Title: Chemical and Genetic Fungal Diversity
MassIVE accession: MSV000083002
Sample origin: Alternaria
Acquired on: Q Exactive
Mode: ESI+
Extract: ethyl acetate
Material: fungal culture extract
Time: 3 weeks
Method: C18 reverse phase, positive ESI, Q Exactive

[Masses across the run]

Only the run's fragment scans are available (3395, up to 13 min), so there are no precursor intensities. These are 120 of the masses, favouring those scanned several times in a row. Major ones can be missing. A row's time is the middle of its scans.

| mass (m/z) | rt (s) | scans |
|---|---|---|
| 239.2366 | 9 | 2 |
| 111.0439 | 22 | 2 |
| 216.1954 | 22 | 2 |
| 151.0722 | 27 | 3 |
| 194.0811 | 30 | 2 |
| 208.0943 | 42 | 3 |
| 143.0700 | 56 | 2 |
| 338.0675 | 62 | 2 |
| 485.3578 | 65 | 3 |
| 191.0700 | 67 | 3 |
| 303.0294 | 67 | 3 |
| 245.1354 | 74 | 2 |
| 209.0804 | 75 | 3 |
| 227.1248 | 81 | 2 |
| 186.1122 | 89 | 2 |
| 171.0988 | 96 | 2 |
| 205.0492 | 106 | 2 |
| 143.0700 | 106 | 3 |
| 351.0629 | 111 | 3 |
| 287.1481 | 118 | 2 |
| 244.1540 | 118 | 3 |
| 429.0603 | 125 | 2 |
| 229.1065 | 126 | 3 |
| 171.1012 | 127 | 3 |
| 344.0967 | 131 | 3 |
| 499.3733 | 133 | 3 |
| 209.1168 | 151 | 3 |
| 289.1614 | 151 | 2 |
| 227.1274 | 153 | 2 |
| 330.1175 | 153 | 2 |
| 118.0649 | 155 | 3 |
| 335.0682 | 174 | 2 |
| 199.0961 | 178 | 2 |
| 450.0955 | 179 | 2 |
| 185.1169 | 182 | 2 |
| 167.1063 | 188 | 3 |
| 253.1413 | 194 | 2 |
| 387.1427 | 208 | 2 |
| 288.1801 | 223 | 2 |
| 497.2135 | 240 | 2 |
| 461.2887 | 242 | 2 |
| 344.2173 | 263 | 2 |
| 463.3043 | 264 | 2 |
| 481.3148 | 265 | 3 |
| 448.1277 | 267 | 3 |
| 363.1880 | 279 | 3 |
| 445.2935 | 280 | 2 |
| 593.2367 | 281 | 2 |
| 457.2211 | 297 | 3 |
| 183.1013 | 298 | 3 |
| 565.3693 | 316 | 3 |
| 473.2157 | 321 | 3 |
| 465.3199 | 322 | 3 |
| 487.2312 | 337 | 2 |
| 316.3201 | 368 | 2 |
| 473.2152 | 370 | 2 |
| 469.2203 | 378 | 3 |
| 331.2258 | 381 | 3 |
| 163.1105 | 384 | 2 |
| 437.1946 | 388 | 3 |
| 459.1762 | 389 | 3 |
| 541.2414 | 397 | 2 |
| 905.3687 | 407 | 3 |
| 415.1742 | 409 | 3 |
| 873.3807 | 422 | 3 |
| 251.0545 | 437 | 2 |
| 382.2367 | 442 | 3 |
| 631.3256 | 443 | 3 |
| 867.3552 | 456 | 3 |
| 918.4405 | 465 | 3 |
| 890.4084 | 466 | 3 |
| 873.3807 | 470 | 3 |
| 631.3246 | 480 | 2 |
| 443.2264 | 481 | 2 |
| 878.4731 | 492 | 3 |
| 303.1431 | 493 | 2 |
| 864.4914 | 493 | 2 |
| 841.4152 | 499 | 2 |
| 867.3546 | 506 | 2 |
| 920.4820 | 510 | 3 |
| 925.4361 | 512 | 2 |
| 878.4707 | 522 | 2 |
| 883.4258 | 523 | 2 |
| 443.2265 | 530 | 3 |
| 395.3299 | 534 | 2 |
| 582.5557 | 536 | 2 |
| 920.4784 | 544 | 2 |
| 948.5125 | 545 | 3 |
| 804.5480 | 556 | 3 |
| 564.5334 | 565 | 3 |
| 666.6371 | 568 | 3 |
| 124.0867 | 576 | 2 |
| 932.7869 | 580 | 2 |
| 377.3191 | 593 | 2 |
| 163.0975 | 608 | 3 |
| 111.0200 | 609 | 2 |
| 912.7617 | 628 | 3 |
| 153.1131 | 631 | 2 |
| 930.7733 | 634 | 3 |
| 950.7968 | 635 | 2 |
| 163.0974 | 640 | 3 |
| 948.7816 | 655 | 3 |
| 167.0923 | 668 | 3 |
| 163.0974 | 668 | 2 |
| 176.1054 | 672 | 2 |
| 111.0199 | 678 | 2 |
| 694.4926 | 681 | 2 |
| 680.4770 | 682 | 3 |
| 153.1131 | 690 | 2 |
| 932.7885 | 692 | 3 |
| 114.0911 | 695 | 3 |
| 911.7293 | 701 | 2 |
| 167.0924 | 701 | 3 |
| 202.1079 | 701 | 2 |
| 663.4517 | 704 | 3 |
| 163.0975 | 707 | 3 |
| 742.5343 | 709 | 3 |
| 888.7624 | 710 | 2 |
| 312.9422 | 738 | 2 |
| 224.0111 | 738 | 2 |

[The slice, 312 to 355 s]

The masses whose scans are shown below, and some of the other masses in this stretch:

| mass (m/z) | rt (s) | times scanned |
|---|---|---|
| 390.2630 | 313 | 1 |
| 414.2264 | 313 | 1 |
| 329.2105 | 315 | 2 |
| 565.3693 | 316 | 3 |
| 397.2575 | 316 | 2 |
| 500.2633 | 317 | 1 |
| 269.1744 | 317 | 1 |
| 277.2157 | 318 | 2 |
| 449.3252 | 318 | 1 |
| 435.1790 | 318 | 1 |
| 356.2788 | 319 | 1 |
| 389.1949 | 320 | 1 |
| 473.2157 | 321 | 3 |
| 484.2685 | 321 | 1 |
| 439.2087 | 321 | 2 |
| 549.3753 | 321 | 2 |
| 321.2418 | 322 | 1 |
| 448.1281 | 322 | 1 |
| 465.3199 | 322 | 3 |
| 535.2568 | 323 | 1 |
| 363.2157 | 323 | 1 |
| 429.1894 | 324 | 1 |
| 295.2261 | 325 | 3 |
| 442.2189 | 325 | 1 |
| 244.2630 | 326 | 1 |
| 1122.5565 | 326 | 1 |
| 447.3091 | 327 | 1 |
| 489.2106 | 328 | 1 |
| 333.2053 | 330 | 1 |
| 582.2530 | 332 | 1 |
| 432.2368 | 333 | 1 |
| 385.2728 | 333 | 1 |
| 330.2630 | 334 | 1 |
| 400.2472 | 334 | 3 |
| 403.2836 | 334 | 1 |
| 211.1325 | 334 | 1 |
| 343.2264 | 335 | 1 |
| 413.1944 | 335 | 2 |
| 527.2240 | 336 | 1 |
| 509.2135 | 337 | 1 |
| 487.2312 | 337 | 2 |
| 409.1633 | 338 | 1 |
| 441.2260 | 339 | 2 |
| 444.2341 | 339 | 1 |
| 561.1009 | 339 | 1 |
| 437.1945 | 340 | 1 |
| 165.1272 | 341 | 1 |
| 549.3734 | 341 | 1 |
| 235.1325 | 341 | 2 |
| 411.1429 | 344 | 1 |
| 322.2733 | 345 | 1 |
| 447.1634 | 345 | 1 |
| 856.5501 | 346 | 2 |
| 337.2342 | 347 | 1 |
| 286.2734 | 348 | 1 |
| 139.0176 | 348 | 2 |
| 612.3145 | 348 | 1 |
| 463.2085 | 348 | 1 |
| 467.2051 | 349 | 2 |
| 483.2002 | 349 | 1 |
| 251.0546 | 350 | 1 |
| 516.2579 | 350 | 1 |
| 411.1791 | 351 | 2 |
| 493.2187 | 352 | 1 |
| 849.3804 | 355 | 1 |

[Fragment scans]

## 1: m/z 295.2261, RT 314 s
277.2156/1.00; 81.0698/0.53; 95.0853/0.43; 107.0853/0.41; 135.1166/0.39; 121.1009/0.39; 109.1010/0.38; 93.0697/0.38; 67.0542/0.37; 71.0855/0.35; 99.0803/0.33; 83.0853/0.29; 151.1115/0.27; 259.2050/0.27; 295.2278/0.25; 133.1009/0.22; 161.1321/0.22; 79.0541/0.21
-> Ion formula C18H31O3+; adduct and structure open.
Peak formulas, by exact mass: 67.0542 C5H7+ | 71.0855 C5H11+ | 79.0541 C6H7+ | 81.0698 C6H9+ | 83.0853 C6H11+ | 93.0697 C7H9+ | 95.0853 C7H11+ | 99.0803 C6H11O+ (C12H20O2 lost) | 107.0853 C8H11+ (C10H20O3 lost) | 109.1010 C8H13+ (C10H18O3 lost) | 133.1009 C10H13+ (C8H18O3 lost) | 135.1166 C10H15+ (C8H16O3 lost) | 151.1115 C10H15O+ (C8H16O2 lost) | 161.1321 C12H17+ (C6H14O3 lost) | 259.2050 C18H27O+ (2 H2O lost) | 277.2156 C18H29O2+ (H2O lost) | 295.2278 C18H31O3+ precursor

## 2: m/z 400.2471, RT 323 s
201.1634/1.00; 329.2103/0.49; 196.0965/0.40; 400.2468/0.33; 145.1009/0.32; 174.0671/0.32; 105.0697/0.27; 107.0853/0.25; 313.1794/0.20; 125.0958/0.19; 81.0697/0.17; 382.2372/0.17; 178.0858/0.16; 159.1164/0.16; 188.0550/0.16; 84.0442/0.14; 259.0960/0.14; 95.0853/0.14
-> C24H33NO4, [M+H]+: Altersetin or an isomer (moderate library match). CC=CC=CC1C=CC2CC(C)CCC2C1(C)C(O)=C1C(=O)C(C(C)O)N=C1O The spectrum does not separate it from CC=CC=CC1C=CC2CC(C)CCC2C1(C)C(=O)c1c(O)[nH]c(C(C)O)c1O.
Peak formulas, by exact mass: 81.0697 C6H9+ | 84.0442 C4H6NO+ | 95.0853 C7H11+ | 105.0697 C8H9+ | 107.0853 C8H11+ | 145.1009 C11H13+ | 159.1164 C12H15+ | 178.0858 C10H12NO2+ | 196.0965 C10H14NO3+ | 201.1634 C15H21+ (C9H13NO4 lost) | 382.2372 C24H32NO3+ (H2O lost) | 400.2468 C24H34NO4+ precursor

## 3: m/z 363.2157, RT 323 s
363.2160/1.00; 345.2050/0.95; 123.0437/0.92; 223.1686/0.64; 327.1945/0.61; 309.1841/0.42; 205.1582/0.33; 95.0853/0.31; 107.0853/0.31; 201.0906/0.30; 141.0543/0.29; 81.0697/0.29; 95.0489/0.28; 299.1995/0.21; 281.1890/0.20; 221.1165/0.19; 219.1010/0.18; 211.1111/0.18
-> Ion formula C21H31O5+; adduct and structure open.
Peak formulas, by exact mass: 81.0697 C6H9+ | 95.0489 C6H7O+ | 95.0853 C7H11+ | 107.0853 C8H11+ | 123.0437 C7H7O2+ | 141.0543 C7H9O3+ | 201.0906 C13H13O2+ (C8H18O3 lost) | 205.1582 C14H21O+ (C7H10O4 lost) | 219.1010 C13H15O3+ (C8H16O2 lost) | 221.1165 C13H17O3+ (C8H14O2 lost) | 223.1686 C14H23O2+ (C7H8O3 lost) | 281.1890 C20H25O+ | 299.1995 C20H27O2+ (CH2O2 + H2O lost) | 309.1841 C21H25O2+ (3 H2O lost) | 327.1945 C21H27O3+ (2 H2O lost) | 345.2050 C21H29O4+ (H2O lost) | 363.2160 C21H31O5+ precursor

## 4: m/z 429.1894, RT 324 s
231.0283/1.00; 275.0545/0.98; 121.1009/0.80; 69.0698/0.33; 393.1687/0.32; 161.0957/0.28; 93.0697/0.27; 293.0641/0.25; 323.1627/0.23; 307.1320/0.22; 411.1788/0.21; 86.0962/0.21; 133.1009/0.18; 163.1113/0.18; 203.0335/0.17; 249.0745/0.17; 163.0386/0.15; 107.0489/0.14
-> Precursor ion composition C24H29O7+; no structure assigned.
Peak formulas, by exact mass: 69.0698 C5H9+ | 93.0697 C7H9+ | 107.0489 C7H7O+ | 133.1009 C10H13+ | 161.0957 C11H13O+ | 163.0386 C9H7O3+ | 163.1113 C11H15O+ | 203.0335 C11H7O4+ | 231.0283 C12H7O5+ (C12H22O2 lost) | 249.0745 C13H13O5+ (C11H16O2 lost) | 275.0545 C14H11O6+ (C10H18O lost) | 293.0641 C14H13O7+ (C10H16 lost) | 307.1320 C20H19O3+ (C4H10O4 lost) | 323.1627 C21H23O3+ (C3H6O4 lost) | 393.1687 C24H25O5+ (2 H2O lost) | 411.1788 C24H27O6+ (H2O lost)

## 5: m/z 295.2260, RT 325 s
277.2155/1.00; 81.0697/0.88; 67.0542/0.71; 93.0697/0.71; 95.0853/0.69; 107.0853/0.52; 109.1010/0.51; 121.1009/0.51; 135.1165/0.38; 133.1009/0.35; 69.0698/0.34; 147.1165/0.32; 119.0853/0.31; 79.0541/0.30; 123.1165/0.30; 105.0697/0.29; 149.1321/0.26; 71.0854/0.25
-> Ion formula C18H31O3+; adduct and structure open.
Peak formulas, by exact mass: 67.0542 C5H7+ | 69.0698 C5H9+ | 71.0854 C5H11+ | 79.0541 C6H7+ | 81.0697 C6H9+ | 93.0697 C7H9+ | 95.0853 C7H11+ | 105.0697 C8H9+ (C10H22O3 lost) | 107.0853 C8H11+ (C10H20O3 lost) | 109.1010 C8H13+ (C10H18O3 lost) | 119.0853 C9H11+ (C9H20O3 lost) | 123.1165 C9H15+ (C9H16O3 lost) | 133.1009 C10H13+ (C8H18O3 lost) | 135.1165 C10H15+ (C8H16O3 lost) | 147.1165 C11H15+ (C7H16O3 lost) | 149.1321 C11H17+ (C7H14O3 lost) | 277.2155 C18H29O2+ (H2O lost)

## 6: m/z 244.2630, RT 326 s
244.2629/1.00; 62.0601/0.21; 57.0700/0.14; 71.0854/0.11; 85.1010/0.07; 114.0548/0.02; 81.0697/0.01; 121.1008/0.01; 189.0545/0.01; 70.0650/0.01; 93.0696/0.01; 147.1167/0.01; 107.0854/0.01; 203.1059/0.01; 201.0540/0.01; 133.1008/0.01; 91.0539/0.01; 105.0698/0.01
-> C15H34NO+; most likely C15H33NO as [M+H]+. No structure assigned.
Ranked candidates for C15H33NO [M+H]+: 2-(tridecan-2-ylamino)ethanol, CCCCCCCCCCCC(C)NCCO: 0.15 | not listed: 0.85
Peak formulas, by exact mass: 57.0700 C4H9+ (C11H25NO lost) | 62.0601 C2H8NO+ (C13H26 lost) | 70.0650 C4H8N+ | 71.0854 C5H11+ (C10H23NO lost) | 81.0697 C6H9+ | 85.1010 C6H13+ (C9H21NO lost) | 244.2629 C15H34NO+ precursor

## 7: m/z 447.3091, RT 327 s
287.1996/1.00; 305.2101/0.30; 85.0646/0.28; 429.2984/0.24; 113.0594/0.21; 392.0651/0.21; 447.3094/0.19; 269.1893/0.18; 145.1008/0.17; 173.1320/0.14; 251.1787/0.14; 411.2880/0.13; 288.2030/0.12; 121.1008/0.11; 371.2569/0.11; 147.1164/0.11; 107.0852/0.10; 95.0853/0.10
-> Ion formula C27H43O5+; adduct and structure open.
Peak formulas, by exact mass: 85.0646 C5H9O+ | 95.0853 C7H11+ | 107.0852 C8H11+ | 113.0594 C6H9O2+ | 145.1008 C11H13+ | 147.1164 C11H15+ | 173.1320 C13H17+ | 269.1893 C19H25O+ (C8H18O4 lost) | 287.1996 C19H27O2+ (C8H16O3 lost) | 305.2101 C19H29O3+ (C8H14O2 lost) | 371.2569 C24H35O3+ (C3H8O2 lost) | 411.2880 C27H39O3+ (2 H2O lost) | 429.2984 C27H41O4+ (H2O lost) | 447.3094 C27H43O5+ precursor

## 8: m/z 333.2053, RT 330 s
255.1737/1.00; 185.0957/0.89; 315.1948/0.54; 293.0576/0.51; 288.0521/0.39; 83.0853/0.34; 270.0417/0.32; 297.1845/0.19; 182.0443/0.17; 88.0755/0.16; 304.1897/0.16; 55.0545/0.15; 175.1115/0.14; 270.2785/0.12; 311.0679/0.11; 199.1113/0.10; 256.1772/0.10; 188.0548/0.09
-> C20H29O4+; most likely C20H28O4 as [M+H]+. No structure assigned.
Peak formulas, by exact mass: 55.0545 C4H7+ | 83.0853 C6H11+ | 175.1115 C12H15O+ (C8H14O3 lost) | 185.0957 C13H13O+ (C7H16O3 lost) | 199.1113 C14H15O+ (C6H14O3 lost) | 255.1737 C18H23O+ (C2H6O3 lost) | 297.1845 C20H25O2+ (2 H2O lost) | 315.1948 C20H27O3+ (H2O lost)

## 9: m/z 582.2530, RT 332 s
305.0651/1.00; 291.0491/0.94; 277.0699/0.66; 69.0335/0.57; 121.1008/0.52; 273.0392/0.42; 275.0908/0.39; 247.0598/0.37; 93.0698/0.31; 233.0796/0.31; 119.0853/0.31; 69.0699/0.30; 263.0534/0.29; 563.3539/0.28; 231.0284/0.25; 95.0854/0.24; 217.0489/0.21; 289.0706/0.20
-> C28H40NO12+; most likely C28H36O12 as [M+NH4]+. No structure assigned.
Ranked candidates for C28H36O12 [M+NH4]+: Penicillactone C, CCCCCCC1C=C(C2(C(=O)OC)CC(C(O)C(O)CC=CC(=O)OC)CC23C(=O)OC(=O)C3=CO)C(=O)O1: 0.19 | Penicillactone D, CCCCCCC1C=C(C2(C(=O)OC)CC(C(O)C3CC=CC(=O)O3)CC23C(=O)OC(O)C3C(=O)OC)C(=O)O1: 0.12 | not listed: 0.69
Peak formulas, by exact mass: 69.0335 C4H5O+ | 69.0699 C5H9+ | 93.0698 C7H9+ | 95.0854 C7H11+ | 119.0853 C9H11+ | 217.0489 C12H9O4+ | 231.0284 C12H7O5+ | 233.0796 C13H13O4+ | 247.0598 C13H11O5+ | 273.0392 C14H9O6+ | 275.0908 C15H15O5+ | 277.0699 C14H13O6+ | 289.0706 C15H13O6+ | 291.0491 C14H11O7+ | 305.0651 C15H13O7+

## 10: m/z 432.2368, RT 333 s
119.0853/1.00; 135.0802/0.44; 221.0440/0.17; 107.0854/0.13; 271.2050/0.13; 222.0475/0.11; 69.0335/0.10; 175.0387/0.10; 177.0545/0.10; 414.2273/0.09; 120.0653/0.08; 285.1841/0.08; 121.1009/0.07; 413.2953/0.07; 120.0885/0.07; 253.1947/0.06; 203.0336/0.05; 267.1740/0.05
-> Tentative composition C24H34NO6+.
Peak formulas, by exact mass: 69.0335 C4H5O+ | 107.0854 C8H11+ | 119.0853 C9H11+ | 120.0653 C4H10NO3+ | 135.0802 C9H11O+ | 175.0387 C10H7O3+ | 177.0545 C10H9O3+ | 203.0336 C11H7O4+ | 221.0440 C11H9O5+ | 253.1947 C19H25+ (C5H9NO6 lost) | 267.1740 C19H23O+ (C5H11NO5 lost) | 271.2050 C19H27O+ (C5H7NO5 lost) | 285.1841 C19H25O2+ (C5H9NO4 lost) | 414.2273 C24H32NO5+ (H2O lost)

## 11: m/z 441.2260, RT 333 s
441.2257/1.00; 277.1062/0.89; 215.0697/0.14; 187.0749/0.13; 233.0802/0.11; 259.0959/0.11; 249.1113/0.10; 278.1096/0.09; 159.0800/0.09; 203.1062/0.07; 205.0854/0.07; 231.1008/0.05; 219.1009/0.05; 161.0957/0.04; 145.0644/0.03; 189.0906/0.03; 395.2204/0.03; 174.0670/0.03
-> Ion formula C26H33O6+; adduct and structure open.
Peak formulas, by exact mass: 159.0800 C11H11O+ | 161.0957 C11H13O+ | 187.0749 C12H11O2+ | 203.1062 C13H15O2+ | 205.0854 C12H13O3+ | 215.0697 C13H11O3+ | 219.1009 C13H15O3+ | 231.1008 C14H15O3+ | 233.0802 C13H13O4+ | 249.1113 C14H17O4+ (C12H16O2 lost) | 259.0959 C15H15O4+ (C11H18O2 lost) | 277.1062 C15H17O5+ (C11H16O lost) | 441.2257 C26H33O6+ precursor

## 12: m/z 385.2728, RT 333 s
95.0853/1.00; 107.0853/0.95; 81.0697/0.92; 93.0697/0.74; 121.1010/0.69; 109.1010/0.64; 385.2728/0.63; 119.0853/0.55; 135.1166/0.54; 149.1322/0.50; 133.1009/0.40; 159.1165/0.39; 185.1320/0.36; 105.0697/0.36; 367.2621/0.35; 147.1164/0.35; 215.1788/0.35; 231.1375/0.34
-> Ion formula C25H37O3+; adduct and structure open.
Peak formulas, by exact mass: 81.0697 C6H9+ | 93.0697 C7H9+ | 95.0853 C7H11+ | 105.0697 C8H9+ | 107.0853 C8H11+ | 109.1010 C8H13+ | 119.0853 C9H11+ | 133.1009 C10H13+ | 135.1166 C10H15+ | 147.1164 C11H15+ | 149.1322 C11H17+ | 159.1165 C12H15+ | 185.1320 C14H17+ | 215.1788 C16H23+ (C9H14O3 lost) | 231.1375 C15H19O2+ (C10H18O lost) | 367.2621 C25H35O2+ (H2O lost) | 385.2728 C25H37O3+ precursor

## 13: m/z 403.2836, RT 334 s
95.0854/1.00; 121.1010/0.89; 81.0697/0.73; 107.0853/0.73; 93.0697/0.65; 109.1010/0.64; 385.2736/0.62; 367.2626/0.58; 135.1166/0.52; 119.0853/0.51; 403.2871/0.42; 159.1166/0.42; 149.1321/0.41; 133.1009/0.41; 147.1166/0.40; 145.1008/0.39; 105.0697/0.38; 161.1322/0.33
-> Tentatively terpestacin, CC1=CCC2(C)C(=O)C(O)=C(C(C)CO)C2CC=C(C)C(O)CCC(C)=CCC1 (C25H38O4, [M+H]+).
Ranked candidates for C25H38O4 [M+H]+: terpestacin, CC1=CCC2(C)C(=O)C(O)=C(C(C)CO)C2CC=C(C)C(O)CCC(C)=CCC1: 0.51 | not listed: 0.49
Peak formulas, by exact mass: 81.0697 C6H9+ | 93.0697 C7H9+ | 95.0854 C7H11+ | 105.0697 C8H9+ | 107.0853 C8H11+ | 109.1010 C8H13+ | 119.0853 C9H11+ | 133.1009 C10H13+ | 135.1166 C10H15+ | 145.1008 C11H13+ | 147.1166 C11H15+ | 149.1321 C11H17+ | 159.1166 C12H15+ | 161.1322 C12H17+ | 367.2626 C25H35O2+ (2 H2O lost) | 385.2736 C25H37O3+ (H2O lost) | 403.2871 C25H39O4+ precursor

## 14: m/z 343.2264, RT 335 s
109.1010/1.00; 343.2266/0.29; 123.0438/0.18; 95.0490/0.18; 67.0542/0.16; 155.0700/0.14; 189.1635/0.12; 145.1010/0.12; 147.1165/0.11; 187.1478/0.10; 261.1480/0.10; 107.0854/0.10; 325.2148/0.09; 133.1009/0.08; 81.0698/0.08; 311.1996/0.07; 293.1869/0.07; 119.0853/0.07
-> Ion formula C22H31O3+; adduct and structure open.
Peak formulas, by exact mass: 67.0542 C5H7+ | 81.0698 C6H9+ | 95.0490 C6H7O+ | 107.0854 C8H11+ | 109.1010 C8H13+ | 119.0853 C9H11+ | 123.0438 C7H7O2+ | 133.1009 C10H13+ | 145.1010 C11H13+ (C11H18O3 lost) | 147.1165 C11H15+ (C11H16O3 lost) | 155.0700 C8H11O3+ (C14H20 lost) | 187.1478 C14H19+ (C8H12O3 lost) | 189.1635 C14H21+ (C8H10O3 lost) | 261.1480 C16H21O3+ (C6H10 lost) | 311.1996 C21H27O2+ (CH4O lost) | 325.2148 C22H29O2+ (H2O lost) | 343.2266 C22H31O3+ precursor

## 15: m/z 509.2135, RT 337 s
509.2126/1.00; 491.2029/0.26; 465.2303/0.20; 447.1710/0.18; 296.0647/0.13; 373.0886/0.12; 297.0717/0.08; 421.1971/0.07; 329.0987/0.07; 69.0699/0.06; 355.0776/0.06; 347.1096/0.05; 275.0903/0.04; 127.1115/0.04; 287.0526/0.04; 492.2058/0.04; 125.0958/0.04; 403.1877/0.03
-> C27H34NaO8+; most likely C27H34O8 as [M+Na]+. No structure assigned.
Peak formulas, by exact mass: 69.0699 C5H9+ | 125.0958 C8H13O+ | 127.1115 C8H15O+ | 275.0903 C15H15O5+ | 287.0526 C13H12NaO6+ | 296.0647 C15H13NaO5+• | 297.0717 C15H14NaO5+ | 329.0987 C16H18NaO6+ (C11H16O2 lost) | 347.1096 C16H20NaO7+ (C11H14O lost) | 355.0776 C17H16NaO7+ (C10H18O lost) | 373.0886 C17H18NaO8+ (C10H16 lost) | 403.1877 C24H28NaO4+ (C3H6O4 lost) | 421.1971 C24H30NaO5+ (C3H4O3 lost) | 491.2029 C27H32NaO7+ (H2O lost) | 509.2126 C27H34NaO8+ precursor

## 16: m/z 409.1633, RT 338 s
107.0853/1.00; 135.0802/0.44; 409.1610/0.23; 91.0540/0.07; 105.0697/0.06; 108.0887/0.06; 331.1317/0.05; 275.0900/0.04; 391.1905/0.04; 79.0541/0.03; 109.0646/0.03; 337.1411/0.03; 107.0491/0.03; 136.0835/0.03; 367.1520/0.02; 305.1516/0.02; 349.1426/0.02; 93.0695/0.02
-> Tentative composition C24H25O6+. This ion alone may not settle the call.
Peak formulas, by exact mass: 91.0540 C7H7+ | 105.0697 C8H9+ | 107.0853 C8H11+ | 135.0802 C9H11O+ | 275.0900 C15H15O5+ (C9H10O lost) | 331.1317 C22H19O3+ (C2H6O3 lost) | 409.1610 C24H25O6+ precursor

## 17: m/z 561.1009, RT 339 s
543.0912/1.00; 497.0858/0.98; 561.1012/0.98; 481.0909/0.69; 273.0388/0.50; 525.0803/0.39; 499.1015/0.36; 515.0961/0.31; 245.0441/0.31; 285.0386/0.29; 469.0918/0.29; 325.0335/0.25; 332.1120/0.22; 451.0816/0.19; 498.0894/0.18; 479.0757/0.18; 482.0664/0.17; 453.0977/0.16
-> C29H21O12+; most likely C29H20O12 as [M+H]+. No structure assigned.
Ranked candidates for C29H20O12 [M+H]+: Alternarlactone B, COc1cc(O)c2c(c1)C1=CC(=O)C3(O)Oc4c(O)cc5oc(=O)c6c(O)cc(OC)cc6c5c4C3C1(C)OC2=O: 0.13 | Verrulactone E, COc1cc(O)c2c(c1)C1=CC(=O)C3(O)c4c(OC)cc(O)c5c(=O)oc6cc(O)c(O)c(c6c45)C3C1(C)OC2=O: 0.10 | not listed: 0.77
Peak formulas, by exact mass: 245.0441 C13H9O5+ | 273.0388 C14H9O6+ | 285.0386 C15H9O6+ | 325.0335 C17H9O7+ | 451.0816 C27H15O7+ (C2H6O5 lost) | 453.0977 C27H17O7+ (C2H4O5 lost) | 469.0918 C27H17O8+ (C2H4O4 lost) | 479.0757 C28H15O8+ | 481.0909 C28H17O8+ (CH4O4 lost) | 497.0858 C28H17O9+ (CH2O2 + H2O lost) | 499.1015 C28H19O9+ (CH2O3 lost) | 515.0961 C28H19O10+ (CH2O2 lost) | 525.0803 C29H17O10+ (2 H2O lost) | 543.0912 C29H19O11+ (H2O lost) | 561.1012 C29H21O12+ precursor

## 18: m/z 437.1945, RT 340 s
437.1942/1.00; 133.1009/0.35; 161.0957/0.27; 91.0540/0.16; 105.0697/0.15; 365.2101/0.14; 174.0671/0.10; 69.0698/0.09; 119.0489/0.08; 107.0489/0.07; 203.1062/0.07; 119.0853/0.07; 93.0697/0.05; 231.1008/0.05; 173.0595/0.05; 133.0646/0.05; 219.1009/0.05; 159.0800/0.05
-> Ion formula C26H29O6+; adduct and structure open. Possibly formed in the source.
Peak formulas, by exact mass: 69.0698 C5H9+ | 91.0540 C7H7+ | 93.0697 C7H9+ | 105.0697 C8H9+ | 107.0489 C7H7O+ | 119.0489 C8H7O+ | 119.0853 C9H11+ | 133.0646 C9H9O+ | 133.1009 C10H13+ | 159.0800 C11H11O+ | 161.0957 C11H13O+ | 173.0595 C11H9O2+ | 174.0671 C11H10O2+• | 203.1062 C13H15O2+ | 219.1009 C13H15O3+ | 231.1008 C14H15O3+ | 365.2101 C24H29O3+ (C2O3 lost) | 437.1942 C26H29O6+ precursor

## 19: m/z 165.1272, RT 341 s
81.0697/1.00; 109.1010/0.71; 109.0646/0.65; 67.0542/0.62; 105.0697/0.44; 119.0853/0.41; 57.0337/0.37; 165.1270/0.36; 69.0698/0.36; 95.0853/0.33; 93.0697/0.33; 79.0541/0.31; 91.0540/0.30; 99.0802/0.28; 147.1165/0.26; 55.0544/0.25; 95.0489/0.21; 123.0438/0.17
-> Ion formula C11H17O+; adduct and structure open.
Peak formulas, by exact mass: 55.0544 C4H7+ (C7H10O lost) | 57.0337 C3H5O+ (C8H12 lost) | 67.0542 C5H7+ (C6H10O lost) | 69.0698 C5H9+ (C6H8O lost) | 79.0541 C6H7+ (C5H10O lost) | 81.0697 C6H9+ (C5H8O lost) | 91.0540 C7H7+ (C4H10O lost) | 93.0697 C7H9+ (C4H8O lost) | 95.0489 C6H7O+ (C5H10 lost) | 95.0853 C7H11+ (C4H6O lost) | 99.0802 C6H11O+ (C5H6 lost) | 105.0697 C8H9+ (C3H8O lost) | 109.0646 C7H9O+ (C4H8 lost) | 109.1010 C8H13+ (C3H4O lost) | 119.0853 C9H11+ (C2H6O lost) | 147.1165 C11H15+ (H2O lost) | 165.1270 C11H17O+ precursor

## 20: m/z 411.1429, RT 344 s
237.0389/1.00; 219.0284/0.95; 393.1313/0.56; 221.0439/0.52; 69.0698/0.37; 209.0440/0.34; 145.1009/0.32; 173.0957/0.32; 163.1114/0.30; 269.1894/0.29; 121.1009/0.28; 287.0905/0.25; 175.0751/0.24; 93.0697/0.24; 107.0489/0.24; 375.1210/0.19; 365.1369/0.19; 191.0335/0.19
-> Ion formula C23H23O7+; adduct and structure open.
Peak formulas, by exact mass: 69.0698 C5H9+ | 93.0697 C7H9+ | 107.0489 C7H7O+ | 145.1009 C11H13+ | 163.1114 C11H15O+ | 173.0957 C12H13O+ | 175.0751 C11H11O2+ | 191.0335 C10H7O4+ | 209.0440 C10H9O5+ | 219.0284 C11H7O5+ (C12H16O2 lost) | 221.0439 C11H9O5+ (C12H14O2 lost) | 237.0389 C11H9O6+ (C12H14O lost) | 287.0905 C16H15O5+ (C7H8O2 lost) | 365.1369 C22H21O5+ (CH2O2 lost) | 375.1210 C23H19O5+ (2 H2O lost) | 393.1313 C23H21O6+ (H2O lost)

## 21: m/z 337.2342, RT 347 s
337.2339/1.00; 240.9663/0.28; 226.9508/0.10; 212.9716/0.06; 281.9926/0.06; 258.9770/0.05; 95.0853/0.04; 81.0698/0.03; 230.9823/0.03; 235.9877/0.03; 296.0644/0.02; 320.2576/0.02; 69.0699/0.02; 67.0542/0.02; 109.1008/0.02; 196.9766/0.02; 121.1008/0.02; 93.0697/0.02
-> Tentative composition C18H34NaO4+.

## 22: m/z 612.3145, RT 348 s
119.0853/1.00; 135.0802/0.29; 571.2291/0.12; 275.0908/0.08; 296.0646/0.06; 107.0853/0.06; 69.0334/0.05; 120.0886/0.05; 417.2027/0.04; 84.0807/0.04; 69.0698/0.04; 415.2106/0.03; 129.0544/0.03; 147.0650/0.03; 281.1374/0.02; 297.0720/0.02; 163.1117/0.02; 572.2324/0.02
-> Low-mass fragments fit 135.0802 C9H11O+, 119.0853 C9H11+, 107.0853 C8H11+, 69.0334 C4H5O+. Formula: undetermined. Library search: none.

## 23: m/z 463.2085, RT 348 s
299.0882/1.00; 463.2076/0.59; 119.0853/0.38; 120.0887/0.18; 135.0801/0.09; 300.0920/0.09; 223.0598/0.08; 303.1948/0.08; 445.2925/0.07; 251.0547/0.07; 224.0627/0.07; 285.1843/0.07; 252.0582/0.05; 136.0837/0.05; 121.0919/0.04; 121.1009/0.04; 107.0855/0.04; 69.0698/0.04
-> Tentative composition C26H32NaO6+. A better scan would help confirm this.
Peak formulas, by exact mass: 119.0853 C9H11+ | 135.0801 C9H11O+ | 223.0598 C11H11O5+ | 251.0547 C12H11O6+ | 285.1843 C19H25O2+ (C7H7NaO4 lost) | 299.0882 C15H16NaO5+ (C11H16O lost) | 303.1948 C19H27O3+ (C7H5NaO3 lost) | 463.2076 C26H32NaO6+ precursor

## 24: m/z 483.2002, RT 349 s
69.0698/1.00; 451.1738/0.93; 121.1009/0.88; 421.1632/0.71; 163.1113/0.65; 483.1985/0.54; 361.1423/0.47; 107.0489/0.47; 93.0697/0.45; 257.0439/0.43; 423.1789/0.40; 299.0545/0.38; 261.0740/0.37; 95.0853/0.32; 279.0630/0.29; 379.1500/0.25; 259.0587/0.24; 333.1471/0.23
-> Tentative composition C27H31O8+.
Peak formulas, by exact mass: 69.0698 C5H9+ | 93.0697 C7H9+ | 95.0853 C7H11+ | 107.0489 C7H7O+ | 163.1113 C11H15O+ | 257.0439 C14H9O5+ | 259.0587 C14H11O5+ | 299.0545 C16H11O6+ (C11H20O2 lost) | 333.1471 C22H21O3+ (C5H10O5 lost) | 361.1423 C23H21O4+ (C4H10O4 lost) | 421.1632 C25H25O6+ (C2H6O2 lost) | 423.1789 C25H27O6+ (C2H4O2 lost) | 451.1738 C26H27O7+ (CH4O lost) | 483.1985 C27H31O8+ precursor

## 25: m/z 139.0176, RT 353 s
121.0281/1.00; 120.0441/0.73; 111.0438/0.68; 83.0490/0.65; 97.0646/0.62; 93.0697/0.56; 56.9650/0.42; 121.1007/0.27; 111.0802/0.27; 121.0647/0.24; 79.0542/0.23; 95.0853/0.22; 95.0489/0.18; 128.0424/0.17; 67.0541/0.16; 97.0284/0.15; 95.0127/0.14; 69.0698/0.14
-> Formula: undetermined. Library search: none.

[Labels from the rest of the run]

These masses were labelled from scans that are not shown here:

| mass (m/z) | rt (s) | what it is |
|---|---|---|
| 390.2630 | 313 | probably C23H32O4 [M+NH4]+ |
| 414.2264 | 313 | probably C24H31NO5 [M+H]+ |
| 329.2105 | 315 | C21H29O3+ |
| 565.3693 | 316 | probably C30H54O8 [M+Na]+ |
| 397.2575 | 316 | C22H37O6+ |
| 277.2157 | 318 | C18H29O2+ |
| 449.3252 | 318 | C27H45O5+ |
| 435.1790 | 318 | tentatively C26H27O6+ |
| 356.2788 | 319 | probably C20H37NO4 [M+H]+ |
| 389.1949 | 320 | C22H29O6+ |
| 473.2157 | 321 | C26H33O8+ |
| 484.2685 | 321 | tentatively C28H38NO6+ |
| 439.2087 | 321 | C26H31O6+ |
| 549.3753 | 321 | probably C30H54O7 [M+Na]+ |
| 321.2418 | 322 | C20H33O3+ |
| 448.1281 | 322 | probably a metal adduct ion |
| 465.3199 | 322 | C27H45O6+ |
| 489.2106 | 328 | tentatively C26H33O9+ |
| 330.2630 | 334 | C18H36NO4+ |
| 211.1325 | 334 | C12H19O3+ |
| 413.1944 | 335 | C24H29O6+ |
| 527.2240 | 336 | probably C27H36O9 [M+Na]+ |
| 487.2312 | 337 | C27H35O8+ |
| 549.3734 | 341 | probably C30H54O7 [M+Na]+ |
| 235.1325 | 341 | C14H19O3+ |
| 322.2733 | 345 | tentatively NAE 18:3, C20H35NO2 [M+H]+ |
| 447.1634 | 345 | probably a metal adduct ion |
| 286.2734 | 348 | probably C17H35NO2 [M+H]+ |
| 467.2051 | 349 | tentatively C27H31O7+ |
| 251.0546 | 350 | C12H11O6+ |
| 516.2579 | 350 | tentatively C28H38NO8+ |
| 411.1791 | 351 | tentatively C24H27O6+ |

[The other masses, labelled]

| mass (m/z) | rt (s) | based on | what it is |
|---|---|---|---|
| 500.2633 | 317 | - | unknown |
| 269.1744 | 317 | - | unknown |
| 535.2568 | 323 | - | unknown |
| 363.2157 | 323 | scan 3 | C21H31O5+ |
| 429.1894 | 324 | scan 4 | C24H29O7+ |
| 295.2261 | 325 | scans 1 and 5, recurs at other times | C18H31O3+ (perhaps background, or a peak's tail) |
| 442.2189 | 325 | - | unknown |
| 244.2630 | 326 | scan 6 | probably C15H33NO [M+H]+ |
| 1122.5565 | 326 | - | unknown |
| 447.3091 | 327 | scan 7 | C27H43O5+ |
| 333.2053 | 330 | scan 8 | probably C20H28O4 [M+H]+ |
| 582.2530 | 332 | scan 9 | probably C28H36O12 [M+NH4]+ |
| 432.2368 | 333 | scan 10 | tentatively C24H34NO6+ |
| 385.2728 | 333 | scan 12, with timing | probably [M+H-H2O]+ of the molecule that gives 403.2836 (tentatively terpestacin) |
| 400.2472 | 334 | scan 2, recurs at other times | tentatively Altersetin or an isomer, C24H33NO4 [M+H]+ (perhaps background, or a peak's tail) |
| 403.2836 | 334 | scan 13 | tentatively terpestacin, C25H38O4 [M+H]+ |
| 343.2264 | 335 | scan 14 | C22H31O3+ |
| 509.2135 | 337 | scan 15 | probably C27H34O8 [M+Na]+ |
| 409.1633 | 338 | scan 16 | tentatively C24H25O6+ |
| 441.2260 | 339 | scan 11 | C26H33O6+ |
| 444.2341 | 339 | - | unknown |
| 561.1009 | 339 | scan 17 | probably C29H20O12 [M+H]+ |
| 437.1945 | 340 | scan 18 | probably C26H29O6+ |
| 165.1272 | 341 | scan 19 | C11H17O+ |
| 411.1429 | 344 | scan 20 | C23H23O7+ |
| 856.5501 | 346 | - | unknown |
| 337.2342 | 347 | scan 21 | tentatively C18H34NaO4+ |
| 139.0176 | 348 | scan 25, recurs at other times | unknown (perhaps background, or a peak's tail) |
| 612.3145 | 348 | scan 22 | unknown |
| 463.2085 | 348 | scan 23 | tentatively C26H32NaO6+ |
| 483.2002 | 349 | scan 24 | tentatively C27H31O8+ |
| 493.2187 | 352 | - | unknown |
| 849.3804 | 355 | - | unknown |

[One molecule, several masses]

- At 334 s, 2 masses probably come from one molecule, tentatively terpestacin (C25H38O4): 403.2836 [M+H]+ and 385.2728 [M+H-H2O]+.